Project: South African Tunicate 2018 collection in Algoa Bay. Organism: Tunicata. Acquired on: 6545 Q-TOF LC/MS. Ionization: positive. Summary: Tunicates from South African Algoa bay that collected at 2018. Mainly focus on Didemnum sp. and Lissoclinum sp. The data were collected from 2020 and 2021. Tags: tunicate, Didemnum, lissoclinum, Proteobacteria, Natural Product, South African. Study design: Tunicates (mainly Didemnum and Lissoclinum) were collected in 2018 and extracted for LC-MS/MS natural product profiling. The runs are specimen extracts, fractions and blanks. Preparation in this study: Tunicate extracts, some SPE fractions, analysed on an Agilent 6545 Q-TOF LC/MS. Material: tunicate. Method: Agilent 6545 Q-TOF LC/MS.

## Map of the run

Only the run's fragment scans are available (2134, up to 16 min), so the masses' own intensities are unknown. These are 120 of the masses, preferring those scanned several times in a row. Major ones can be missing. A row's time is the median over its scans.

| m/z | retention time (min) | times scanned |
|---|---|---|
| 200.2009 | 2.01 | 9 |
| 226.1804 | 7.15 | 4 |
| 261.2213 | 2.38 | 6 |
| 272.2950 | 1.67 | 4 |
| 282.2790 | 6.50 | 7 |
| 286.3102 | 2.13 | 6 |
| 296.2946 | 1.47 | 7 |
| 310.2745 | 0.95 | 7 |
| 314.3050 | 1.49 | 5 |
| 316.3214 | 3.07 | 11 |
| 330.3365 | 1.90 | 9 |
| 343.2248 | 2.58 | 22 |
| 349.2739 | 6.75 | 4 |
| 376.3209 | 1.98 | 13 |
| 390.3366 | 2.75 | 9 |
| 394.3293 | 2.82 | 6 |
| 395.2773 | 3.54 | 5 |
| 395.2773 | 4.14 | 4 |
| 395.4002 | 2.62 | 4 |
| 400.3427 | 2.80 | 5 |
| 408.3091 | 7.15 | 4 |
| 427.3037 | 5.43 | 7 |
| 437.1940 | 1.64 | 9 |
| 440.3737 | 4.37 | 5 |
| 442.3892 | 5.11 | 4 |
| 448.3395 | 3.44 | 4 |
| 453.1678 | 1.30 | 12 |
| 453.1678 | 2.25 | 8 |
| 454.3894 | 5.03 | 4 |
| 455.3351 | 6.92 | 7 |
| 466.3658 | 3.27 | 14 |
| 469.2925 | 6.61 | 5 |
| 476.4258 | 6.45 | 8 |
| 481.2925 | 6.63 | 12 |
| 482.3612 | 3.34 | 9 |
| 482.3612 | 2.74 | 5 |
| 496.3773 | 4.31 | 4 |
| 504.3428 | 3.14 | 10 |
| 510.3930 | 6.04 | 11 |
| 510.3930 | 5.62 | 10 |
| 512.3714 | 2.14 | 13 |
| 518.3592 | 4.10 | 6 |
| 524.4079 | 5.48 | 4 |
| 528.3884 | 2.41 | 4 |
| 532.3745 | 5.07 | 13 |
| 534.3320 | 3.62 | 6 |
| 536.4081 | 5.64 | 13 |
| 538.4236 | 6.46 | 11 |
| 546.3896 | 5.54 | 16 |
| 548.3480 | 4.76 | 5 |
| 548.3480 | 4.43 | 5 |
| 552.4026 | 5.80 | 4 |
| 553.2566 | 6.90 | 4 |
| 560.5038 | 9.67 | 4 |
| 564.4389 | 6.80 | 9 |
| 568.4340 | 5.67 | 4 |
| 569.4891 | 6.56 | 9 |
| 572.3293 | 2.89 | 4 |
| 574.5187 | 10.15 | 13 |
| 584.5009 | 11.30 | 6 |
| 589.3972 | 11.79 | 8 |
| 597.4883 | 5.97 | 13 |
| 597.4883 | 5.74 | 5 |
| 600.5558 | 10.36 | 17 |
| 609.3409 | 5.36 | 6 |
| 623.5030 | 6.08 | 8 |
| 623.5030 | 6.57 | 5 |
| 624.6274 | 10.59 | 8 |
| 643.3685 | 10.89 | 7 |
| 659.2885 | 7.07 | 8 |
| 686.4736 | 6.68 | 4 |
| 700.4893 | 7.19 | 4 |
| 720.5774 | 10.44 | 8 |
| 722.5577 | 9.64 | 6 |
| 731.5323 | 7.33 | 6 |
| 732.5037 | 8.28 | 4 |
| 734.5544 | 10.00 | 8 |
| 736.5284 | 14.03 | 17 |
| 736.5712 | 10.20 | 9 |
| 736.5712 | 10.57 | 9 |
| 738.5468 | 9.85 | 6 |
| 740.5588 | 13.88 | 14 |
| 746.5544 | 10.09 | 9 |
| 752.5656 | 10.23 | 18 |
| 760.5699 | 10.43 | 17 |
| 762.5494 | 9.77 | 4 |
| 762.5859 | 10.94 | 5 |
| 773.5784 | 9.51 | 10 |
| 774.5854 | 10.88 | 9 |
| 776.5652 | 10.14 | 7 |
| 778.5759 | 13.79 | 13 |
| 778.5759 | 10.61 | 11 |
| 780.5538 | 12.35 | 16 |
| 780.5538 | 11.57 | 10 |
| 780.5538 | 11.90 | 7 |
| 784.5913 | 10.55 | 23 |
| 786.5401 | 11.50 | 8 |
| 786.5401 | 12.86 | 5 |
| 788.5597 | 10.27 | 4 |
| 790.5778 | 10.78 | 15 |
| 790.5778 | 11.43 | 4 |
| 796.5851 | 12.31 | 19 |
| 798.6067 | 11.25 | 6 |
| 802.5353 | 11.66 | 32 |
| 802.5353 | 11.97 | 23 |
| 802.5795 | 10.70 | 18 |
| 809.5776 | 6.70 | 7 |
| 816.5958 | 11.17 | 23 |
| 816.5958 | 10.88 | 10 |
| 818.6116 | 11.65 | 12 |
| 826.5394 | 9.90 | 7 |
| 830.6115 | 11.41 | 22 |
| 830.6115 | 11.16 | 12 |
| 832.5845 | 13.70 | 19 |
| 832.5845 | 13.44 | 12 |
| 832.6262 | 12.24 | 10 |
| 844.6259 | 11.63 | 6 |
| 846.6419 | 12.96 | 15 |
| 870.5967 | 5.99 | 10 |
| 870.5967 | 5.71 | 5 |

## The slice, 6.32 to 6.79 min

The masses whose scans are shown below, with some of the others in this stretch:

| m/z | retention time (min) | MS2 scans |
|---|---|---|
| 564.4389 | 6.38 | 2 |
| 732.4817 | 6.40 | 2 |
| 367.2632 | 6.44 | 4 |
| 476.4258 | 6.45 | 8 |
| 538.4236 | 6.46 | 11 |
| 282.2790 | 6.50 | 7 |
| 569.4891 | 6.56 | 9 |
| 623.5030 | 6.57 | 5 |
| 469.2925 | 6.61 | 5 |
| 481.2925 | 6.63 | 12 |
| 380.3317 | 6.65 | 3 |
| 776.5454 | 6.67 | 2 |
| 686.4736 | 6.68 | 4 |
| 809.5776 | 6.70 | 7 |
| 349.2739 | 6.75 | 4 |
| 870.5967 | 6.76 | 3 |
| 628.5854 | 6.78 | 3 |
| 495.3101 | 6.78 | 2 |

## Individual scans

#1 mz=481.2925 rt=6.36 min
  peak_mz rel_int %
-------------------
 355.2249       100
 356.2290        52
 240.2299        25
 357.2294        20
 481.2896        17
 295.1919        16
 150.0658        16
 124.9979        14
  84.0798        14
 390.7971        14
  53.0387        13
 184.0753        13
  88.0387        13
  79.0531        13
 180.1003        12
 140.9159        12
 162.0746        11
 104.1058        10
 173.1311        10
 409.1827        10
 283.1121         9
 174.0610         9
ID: Small ions: 88.0387 C3H6NO2+, 53.0387 C4H5+. No formula scored well. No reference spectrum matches.

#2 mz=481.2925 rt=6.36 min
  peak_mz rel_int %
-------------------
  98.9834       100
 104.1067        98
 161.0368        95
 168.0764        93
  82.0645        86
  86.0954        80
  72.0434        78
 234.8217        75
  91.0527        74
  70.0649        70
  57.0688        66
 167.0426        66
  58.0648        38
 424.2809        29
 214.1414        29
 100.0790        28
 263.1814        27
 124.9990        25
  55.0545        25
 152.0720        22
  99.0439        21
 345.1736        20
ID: Small ions: 168.0764 C7H10N3O2+, 104.1067 C5H14NO+, 82.0645 C5H8N+, 70.0649 C4H8N+, 58.0648 C3H8N+, 55.0545 C4H7+. Often a marker: 104.1067 (choline), 70.0649 (proline immonium); isomers are possible. No formula scored well. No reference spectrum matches.

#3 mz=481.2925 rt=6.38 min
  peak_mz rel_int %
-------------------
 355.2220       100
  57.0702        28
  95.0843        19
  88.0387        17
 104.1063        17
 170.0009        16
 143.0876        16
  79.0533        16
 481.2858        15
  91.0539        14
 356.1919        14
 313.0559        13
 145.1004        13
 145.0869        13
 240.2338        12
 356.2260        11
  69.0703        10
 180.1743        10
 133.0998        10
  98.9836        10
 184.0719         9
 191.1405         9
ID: Ion formula probably C28H42NaO5+. A better scan would help confirm this.

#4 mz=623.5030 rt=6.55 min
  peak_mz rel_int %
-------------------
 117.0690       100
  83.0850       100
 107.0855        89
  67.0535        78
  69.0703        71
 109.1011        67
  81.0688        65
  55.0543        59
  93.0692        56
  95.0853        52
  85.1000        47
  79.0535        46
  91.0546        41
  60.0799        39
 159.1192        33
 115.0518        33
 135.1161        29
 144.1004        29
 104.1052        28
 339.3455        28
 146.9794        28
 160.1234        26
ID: Small ions: 135.1161 C10H15+, 117.0690 C9H9+, 109.1011 C8H13+, 107.0855 C8H11+, 95.0853 C7H11+, 93.0692 C7H9+, 91.0546 C7H7+, 83.0850 C6H11+, 79.0535 C6H7+, 69.0703 C5H9+, 67.0535 C5H7+, 60.0799 C3H10N+, 55.0543 C4H7+. Often a marker: 91.0546 (benzyl or tropylium); isomers are possible. No formula scored well. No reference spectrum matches.

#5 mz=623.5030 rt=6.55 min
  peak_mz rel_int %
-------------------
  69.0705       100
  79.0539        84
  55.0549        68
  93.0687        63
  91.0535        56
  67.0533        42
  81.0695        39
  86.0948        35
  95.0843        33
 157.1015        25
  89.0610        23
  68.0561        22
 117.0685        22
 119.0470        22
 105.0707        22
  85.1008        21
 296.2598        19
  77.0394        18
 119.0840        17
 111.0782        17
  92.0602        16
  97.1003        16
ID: Small ions: 157.1015 C12H13+, 105.0707 C8H9+, 97.1003 C7H13+, 91.0535 C7H7+, 85.1008 C6H13+, 81.0695 C6H9+, 79.0539 C6H7+, 77.0394 C6H5+, 69.0705 C5H9+, 67.0533 C5H7+, 55.0549 C4H7+. Often a marker: 91.0535 (benzyl or tropylium); isomers are possible. No formula scored well. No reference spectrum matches.

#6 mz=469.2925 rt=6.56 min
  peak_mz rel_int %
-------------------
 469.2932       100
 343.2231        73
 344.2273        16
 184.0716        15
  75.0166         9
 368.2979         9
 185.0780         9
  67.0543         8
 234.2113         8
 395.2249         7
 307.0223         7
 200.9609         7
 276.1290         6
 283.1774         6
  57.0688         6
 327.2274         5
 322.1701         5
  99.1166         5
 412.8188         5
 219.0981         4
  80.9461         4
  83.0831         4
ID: Ion formula probably C27H42NaO5+.
Annotated peaks: 67.0543 C5H7+ | 99.1166 C7H15+ | 185.0780 C7H14NaO4+ | 219.0981 C11H16NaO3+ | 327.2274 C20H32NaO2+ | 343.2231 C20H32NaO3+ | 469.2932 precursor

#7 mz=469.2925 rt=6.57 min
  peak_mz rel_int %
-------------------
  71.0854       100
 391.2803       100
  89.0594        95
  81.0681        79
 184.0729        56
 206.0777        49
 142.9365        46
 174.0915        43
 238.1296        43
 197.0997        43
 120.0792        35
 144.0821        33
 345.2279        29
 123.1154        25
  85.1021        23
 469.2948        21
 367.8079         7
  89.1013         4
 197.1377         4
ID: Small ions: 89.0594 C4H9O2+, 71.0854 C5H11+. Often a marker: 89.0594 (polyethylene glycol unit); isomers are possible. No formula scored well. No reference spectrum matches.

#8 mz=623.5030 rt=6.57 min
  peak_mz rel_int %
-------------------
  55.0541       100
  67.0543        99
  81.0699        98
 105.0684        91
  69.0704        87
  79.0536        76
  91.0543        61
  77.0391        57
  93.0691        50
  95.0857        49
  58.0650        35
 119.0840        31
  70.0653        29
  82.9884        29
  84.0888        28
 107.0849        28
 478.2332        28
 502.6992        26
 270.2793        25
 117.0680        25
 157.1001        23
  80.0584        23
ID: Small ions: 107.0849 C8H11+, 95.0857 C7H11+, 93.0691 C7H9+, 91.0543 C7H7+, 81.0699 C6H9+, 79.0536 C6H7+, 77.0391 C6H5+, 70.0653 C4H8N+, 69.0704 C5H9+, 67.0543 C5H7+, 58.0650 C3H8N+, 55.0541 C4H7+. Often a marker: 91.0543 (benzyl or tropylium), 70.0653 (proline immonium); isomers are possible. No formula scored well. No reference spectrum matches.

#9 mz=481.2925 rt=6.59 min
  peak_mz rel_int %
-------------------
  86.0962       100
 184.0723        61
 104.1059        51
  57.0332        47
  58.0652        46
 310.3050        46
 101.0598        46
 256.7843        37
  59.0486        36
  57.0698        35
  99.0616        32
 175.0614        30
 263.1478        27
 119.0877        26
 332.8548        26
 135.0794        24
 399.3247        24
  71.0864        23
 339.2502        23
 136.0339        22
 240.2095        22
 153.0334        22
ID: Small ions: 101.0598 C5H9O2+, 86.0962 C5H12N+, 71.0864 C5H11+, 59.0486 C3H7O+, 58.0652 C3H8N+, 57.0698 C4H9+, 57.0332 C3H5O+. No formula scored well. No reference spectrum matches.

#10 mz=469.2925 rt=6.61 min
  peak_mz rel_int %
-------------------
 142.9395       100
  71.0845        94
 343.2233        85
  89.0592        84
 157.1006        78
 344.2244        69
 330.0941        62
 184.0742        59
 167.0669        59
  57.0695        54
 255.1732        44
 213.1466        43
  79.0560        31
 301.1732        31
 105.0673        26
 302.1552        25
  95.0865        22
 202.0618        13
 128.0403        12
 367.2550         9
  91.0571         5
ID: Small ions: 157.1006 C12H13+, 89.0592 C4H9O2+, 57.0695 C4H9+. Often a marker: 89.0592 (polyethylene glycol unit); isomers are possible. No formula scored well. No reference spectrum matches.

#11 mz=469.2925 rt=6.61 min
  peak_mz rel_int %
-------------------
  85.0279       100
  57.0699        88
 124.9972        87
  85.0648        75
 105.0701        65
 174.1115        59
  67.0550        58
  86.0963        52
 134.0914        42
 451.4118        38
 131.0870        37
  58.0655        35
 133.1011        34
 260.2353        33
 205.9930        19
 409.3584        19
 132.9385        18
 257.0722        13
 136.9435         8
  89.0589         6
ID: Small ions: 133.1011 C10H13+, 105.0701 C8H9+, 89.0589 C4H9O2+, 86.0963 C5H12N+, 85.0279 C4H5O2+, 67.0550 C5H7+, 58.0655 C3H8N+, 57.0699 C4H9+. Often a marker: 86.0963 (leucine or isoleucine immonium); isomers are possible. No formula scored well. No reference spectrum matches.

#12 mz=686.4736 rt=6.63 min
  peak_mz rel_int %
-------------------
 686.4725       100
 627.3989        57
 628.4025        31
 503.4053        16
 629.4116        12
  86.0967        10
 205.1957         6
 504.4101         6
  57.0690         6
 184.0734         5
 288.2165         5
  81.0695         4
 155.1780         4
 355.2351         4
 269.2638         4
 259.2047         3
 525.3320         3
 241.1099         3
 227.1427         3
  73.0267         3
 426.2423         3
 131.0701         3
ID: Ion C35H70NNaO8P+, likely [M+Na]+ of C35H70NO8P; structure open.
Annotated peaks: 57.0690 C4H9+ | 81.0695 C6H9+ | 86.0967 C5H12N+ | 131.0701 C6H11O3+ | 205.1957 C15H25+ | 227.1427 C16H19O+ | 259.2047 C18H27O+ | 288.2165 C15H30NO4+ | 503.4053 C30H56NaO4+ | 525.3320 C27H51NaO6P+ | 627.3989 C32H61NaO8P+ (C3H9N lost) | 629.4116 C32H63NaO8P+ (C3H7N lost) | 686.4725 precursor

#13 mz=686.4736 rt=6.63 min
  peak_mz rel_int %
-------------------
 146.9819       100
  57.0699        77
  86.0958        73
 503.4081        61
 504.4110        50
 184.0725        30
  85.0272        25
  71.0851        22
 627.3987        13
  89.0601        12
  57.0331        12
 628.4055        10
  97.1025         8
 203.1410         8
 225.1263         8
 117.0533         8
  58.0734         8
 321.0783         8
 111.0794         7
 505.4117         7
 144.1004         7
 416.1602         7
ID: Ion C35H70NNaO8P+, likely [M+Na]+ of C35H70NO8P; structure open. Class: Glycerophospholipids.
Annotated peaks: 57.0331 C3H5O+ | 57.0699 C4H9+ | 71.0851 C5H11+ | 86.0958 C5H12N+ | 111.0794 C7H11O+ | 146.9819 C2H5NaO4P+ | 203.1410 C12H20NaO+ | 225.1263 C16H17O+ | 627.3987 C32H61NaO8P+ (C3H9N lost)

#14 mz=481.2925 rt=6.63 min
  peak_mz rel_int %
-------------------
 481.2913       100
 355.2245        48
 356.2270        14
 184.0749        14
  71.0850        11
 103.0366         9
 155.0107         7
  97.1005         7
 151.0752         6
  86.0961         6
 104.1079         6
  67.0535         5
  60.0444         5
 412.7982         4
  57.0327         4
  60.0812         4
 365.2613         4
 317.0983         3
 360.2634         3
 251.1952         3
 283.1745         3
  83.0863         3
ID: Small ions: 97.1005 C7H13+, 86.0961 C5H12N+, 83.0863 C6H11+, 71.0850 C5H11+, 67.0535 C5H7+, 60.0812 C3H10N+, 60.0444 C2H6NO+, 57.0327 C3H5O+. No formula scored well. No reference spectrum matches.

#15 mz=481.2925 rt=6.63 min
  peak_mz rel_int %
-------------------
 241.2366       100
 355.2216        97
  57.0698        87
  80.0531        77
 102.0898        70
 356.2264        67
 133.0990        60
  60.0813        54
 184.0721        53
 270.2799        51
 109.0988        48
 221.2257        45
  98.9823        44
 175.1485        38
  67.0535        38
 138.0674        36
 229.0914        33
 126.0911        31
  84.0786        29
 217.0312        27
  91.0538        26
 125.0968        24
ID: Small ions: 125.0968 C8H13O+, 91.0538 C7H7+, 67.0535 C5H7+, 60.0813 C3H10N+, 57.0698 C4H9+. Often a marker: 91.0538 (benzyl or tropylium); isomers are possible. No formula scored well. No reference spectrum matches.

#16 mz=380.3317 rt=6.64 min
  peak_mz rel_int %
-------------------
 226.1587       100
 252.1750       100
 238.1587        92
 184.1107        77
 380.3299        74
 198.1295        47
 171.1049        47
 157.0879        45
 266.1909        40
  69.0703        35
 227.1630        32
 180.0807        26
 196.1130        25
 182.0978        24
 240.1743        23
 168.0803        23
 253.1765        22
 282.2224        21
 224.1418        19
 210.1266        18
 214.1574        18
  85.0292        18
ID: Ion formula probably C27H42N+.
Annotated peaks: 69.0703 C5H9+ | 157.0879 C11H11N+• | 168.0803 C12H10N+ | 171.1049 C12H13N+• | 196.1130 C14H14N+ | 210.1266 C15H16N+ | 226.1587 C16H20N+ | 238.1587 C17H20N+ | 240.1743 C17H22N+ | 252.1750 C18H22N+ | 266.1909 C19H24N+ | 282.2224 C20H28N+ (C7H14 lost) | 380.3299 precursor
Possible structures for C27H41N [M+H]+ (probability): CCC=C(CC(CCC)CCC)c1cc(C2=C(C)CCC(C)=C2C)cnc1C, p=0.15 | other, p=0.85

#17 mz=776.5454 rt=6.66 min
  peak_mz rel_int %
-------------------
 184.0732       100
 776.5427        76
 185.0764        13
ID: A weak lead: PS 35:1, C41H78NO10P, [M+H]+.

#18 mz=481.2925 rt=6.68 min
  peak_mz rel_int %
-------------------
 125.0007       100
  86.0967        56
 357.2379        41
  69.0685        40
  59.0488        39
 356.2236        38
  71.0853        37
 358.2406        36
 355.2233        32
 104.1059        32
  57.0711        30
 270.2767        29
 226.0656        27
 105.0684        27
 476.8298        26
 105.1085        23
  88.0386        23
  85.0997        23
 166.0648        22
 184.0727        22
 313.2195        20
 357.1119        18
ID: Small ions: 88.0386 C3H6NO2+, 86.0967 C5H12N+, 71.0853 C5H11+, 59.0488 C3H7O+. No formula scored well. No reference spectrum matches.

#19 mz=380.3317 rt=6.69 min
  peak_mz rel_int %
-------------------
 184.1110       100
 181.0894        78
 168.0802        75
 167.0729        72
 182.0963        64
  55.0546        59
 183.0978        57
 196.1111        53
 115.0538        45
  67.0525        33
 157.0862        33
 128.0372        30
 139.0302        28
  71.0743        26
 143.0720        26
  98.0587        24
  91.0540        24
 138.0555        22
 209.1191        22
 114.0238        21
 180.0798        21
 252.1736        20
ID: Candidate ion formulas, none certain: C27H42N+, score 0.77. Assuming C27H42N+: fragment formulas: 252.1736 C18H22N+, 196.1111 C14H14N+, 184.1110 C13H14N+, 182.0963 C13H12N+, 168.0802 C12H10N+, 115.0538 C9H7+, 91.0540 C7H7+, 55.0546 C4H7+. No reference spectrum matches.

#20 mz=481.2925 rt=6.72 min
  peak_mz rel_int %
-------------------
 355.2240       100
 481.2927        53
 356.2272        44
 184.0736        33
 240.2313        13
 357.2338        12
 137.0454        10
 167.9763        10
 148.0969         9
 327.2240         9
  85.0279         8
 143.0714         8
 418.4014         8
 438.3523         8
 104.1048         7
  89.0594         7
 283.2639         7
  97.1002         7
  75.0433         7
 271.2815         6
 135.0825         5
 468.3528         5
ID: Small ions: 148.0969 C6H14NO3+, 89.0594 C4H9O2+, 85.0279 C4H5O2+, 75.0433 C3H7O2+. No formula scored well. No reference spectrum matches.

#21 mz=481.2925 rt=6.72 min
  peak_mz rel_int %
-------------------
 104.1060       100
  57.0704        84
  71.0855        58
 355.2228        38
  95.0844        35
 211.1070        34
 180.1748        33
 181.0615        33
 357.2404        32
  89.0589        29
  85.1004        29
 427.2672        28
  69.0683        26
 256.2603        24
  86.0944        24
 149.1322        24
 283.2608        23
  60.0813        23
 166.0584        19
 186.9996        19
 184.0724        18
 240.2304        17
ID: Small ions: 149.1322 C11H17+, 104.1060 C5H14NO+, 89.0589 C4H9O2+, 85.1004 C6H13+, 71.0855 C5H11+, 60.0813 C3H10N+, 57.0704 C4H9+. Often a marker: 104.1060 (choline), 89.0589 (polyethylene glycol unit); isomers are possible. No formula scored well. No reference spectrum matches.

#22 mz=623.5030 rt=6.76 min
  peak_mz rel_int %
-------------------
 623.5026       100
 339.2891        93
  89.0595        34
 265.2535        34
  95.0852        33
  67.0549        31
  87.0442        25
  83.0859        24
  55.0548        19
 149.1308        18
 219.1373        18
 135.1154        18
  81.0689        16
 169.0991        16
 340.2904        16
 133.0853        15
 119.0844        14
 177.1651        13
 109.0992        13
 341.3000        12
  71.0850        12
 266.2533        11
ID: Small ions: 95.0852 C7H11+, 89.0595 C4H9O2+, 87.0442 C4H7O2+, 83.0859 C6H11+, 71.0850 C5H11+, 67.0549 C5H7+, 55.0548 C4H7+. Often a marker: 89.0595 (polyethylene glycol unit); isomers are possible. No formula scored well. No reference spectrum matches.

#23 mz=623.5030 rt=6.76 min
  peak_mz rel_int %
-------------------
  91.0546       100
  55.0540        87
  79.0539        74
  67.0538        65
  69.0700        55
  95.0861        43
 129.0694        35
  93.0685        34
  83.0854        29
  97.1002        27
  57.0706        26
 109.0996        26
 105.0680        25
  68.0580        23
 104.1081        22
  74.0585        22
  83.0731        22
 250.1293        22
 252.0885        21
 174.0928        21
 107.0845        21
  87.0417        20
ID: Small ions: 129.0694 C10H9+, 97.1002 C7H13+, 95.0861 C7H11+, 91.0546 C7H7+, 83.0854 C6H11+, 79.0539 C6H7+, 69.0700 C5H9+, 67.0538 C5H7+, 57.0706 C4H9+, 55.0540 C4H7+. Often a marker: 91.0546 (benzyl or tropylium); isomers are possible. No formula scored well. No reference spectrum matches.

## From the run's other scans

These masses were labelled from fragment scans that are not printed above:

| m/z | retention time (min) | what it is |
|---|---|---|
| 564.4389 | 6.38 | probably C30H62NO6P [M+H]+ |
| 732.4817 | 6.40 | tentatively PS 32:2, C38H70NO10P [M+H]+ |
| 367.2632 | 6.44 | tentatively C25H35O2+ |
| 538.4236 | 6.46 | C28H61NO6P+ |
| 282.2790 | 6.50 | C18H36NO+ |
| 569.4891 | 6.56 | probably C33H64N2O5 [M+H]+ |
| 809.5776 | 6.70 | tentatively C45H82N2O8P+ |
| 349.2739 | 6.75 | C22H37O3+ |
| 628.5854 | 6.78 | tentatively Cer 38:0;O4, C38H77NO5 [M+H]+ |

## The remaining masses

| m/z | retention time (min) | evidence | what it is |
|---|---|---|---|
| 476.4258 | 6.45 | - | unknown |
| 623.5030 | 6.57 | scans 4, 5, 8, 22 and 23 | unknown |
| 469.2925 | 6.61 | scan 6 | tentatively C27H42NaO5+ |
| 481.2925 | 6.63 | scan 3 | tentatively C28H42NaO5+ |
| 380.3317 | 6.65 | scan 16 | tentatively C27H42N+ |
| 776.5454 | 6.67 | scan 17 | tentatively PS 35:1, C41H78NO10P [M+H]+ |
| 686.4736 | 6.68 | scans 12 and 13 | probably C35H70NO8P [M+Na]+ |
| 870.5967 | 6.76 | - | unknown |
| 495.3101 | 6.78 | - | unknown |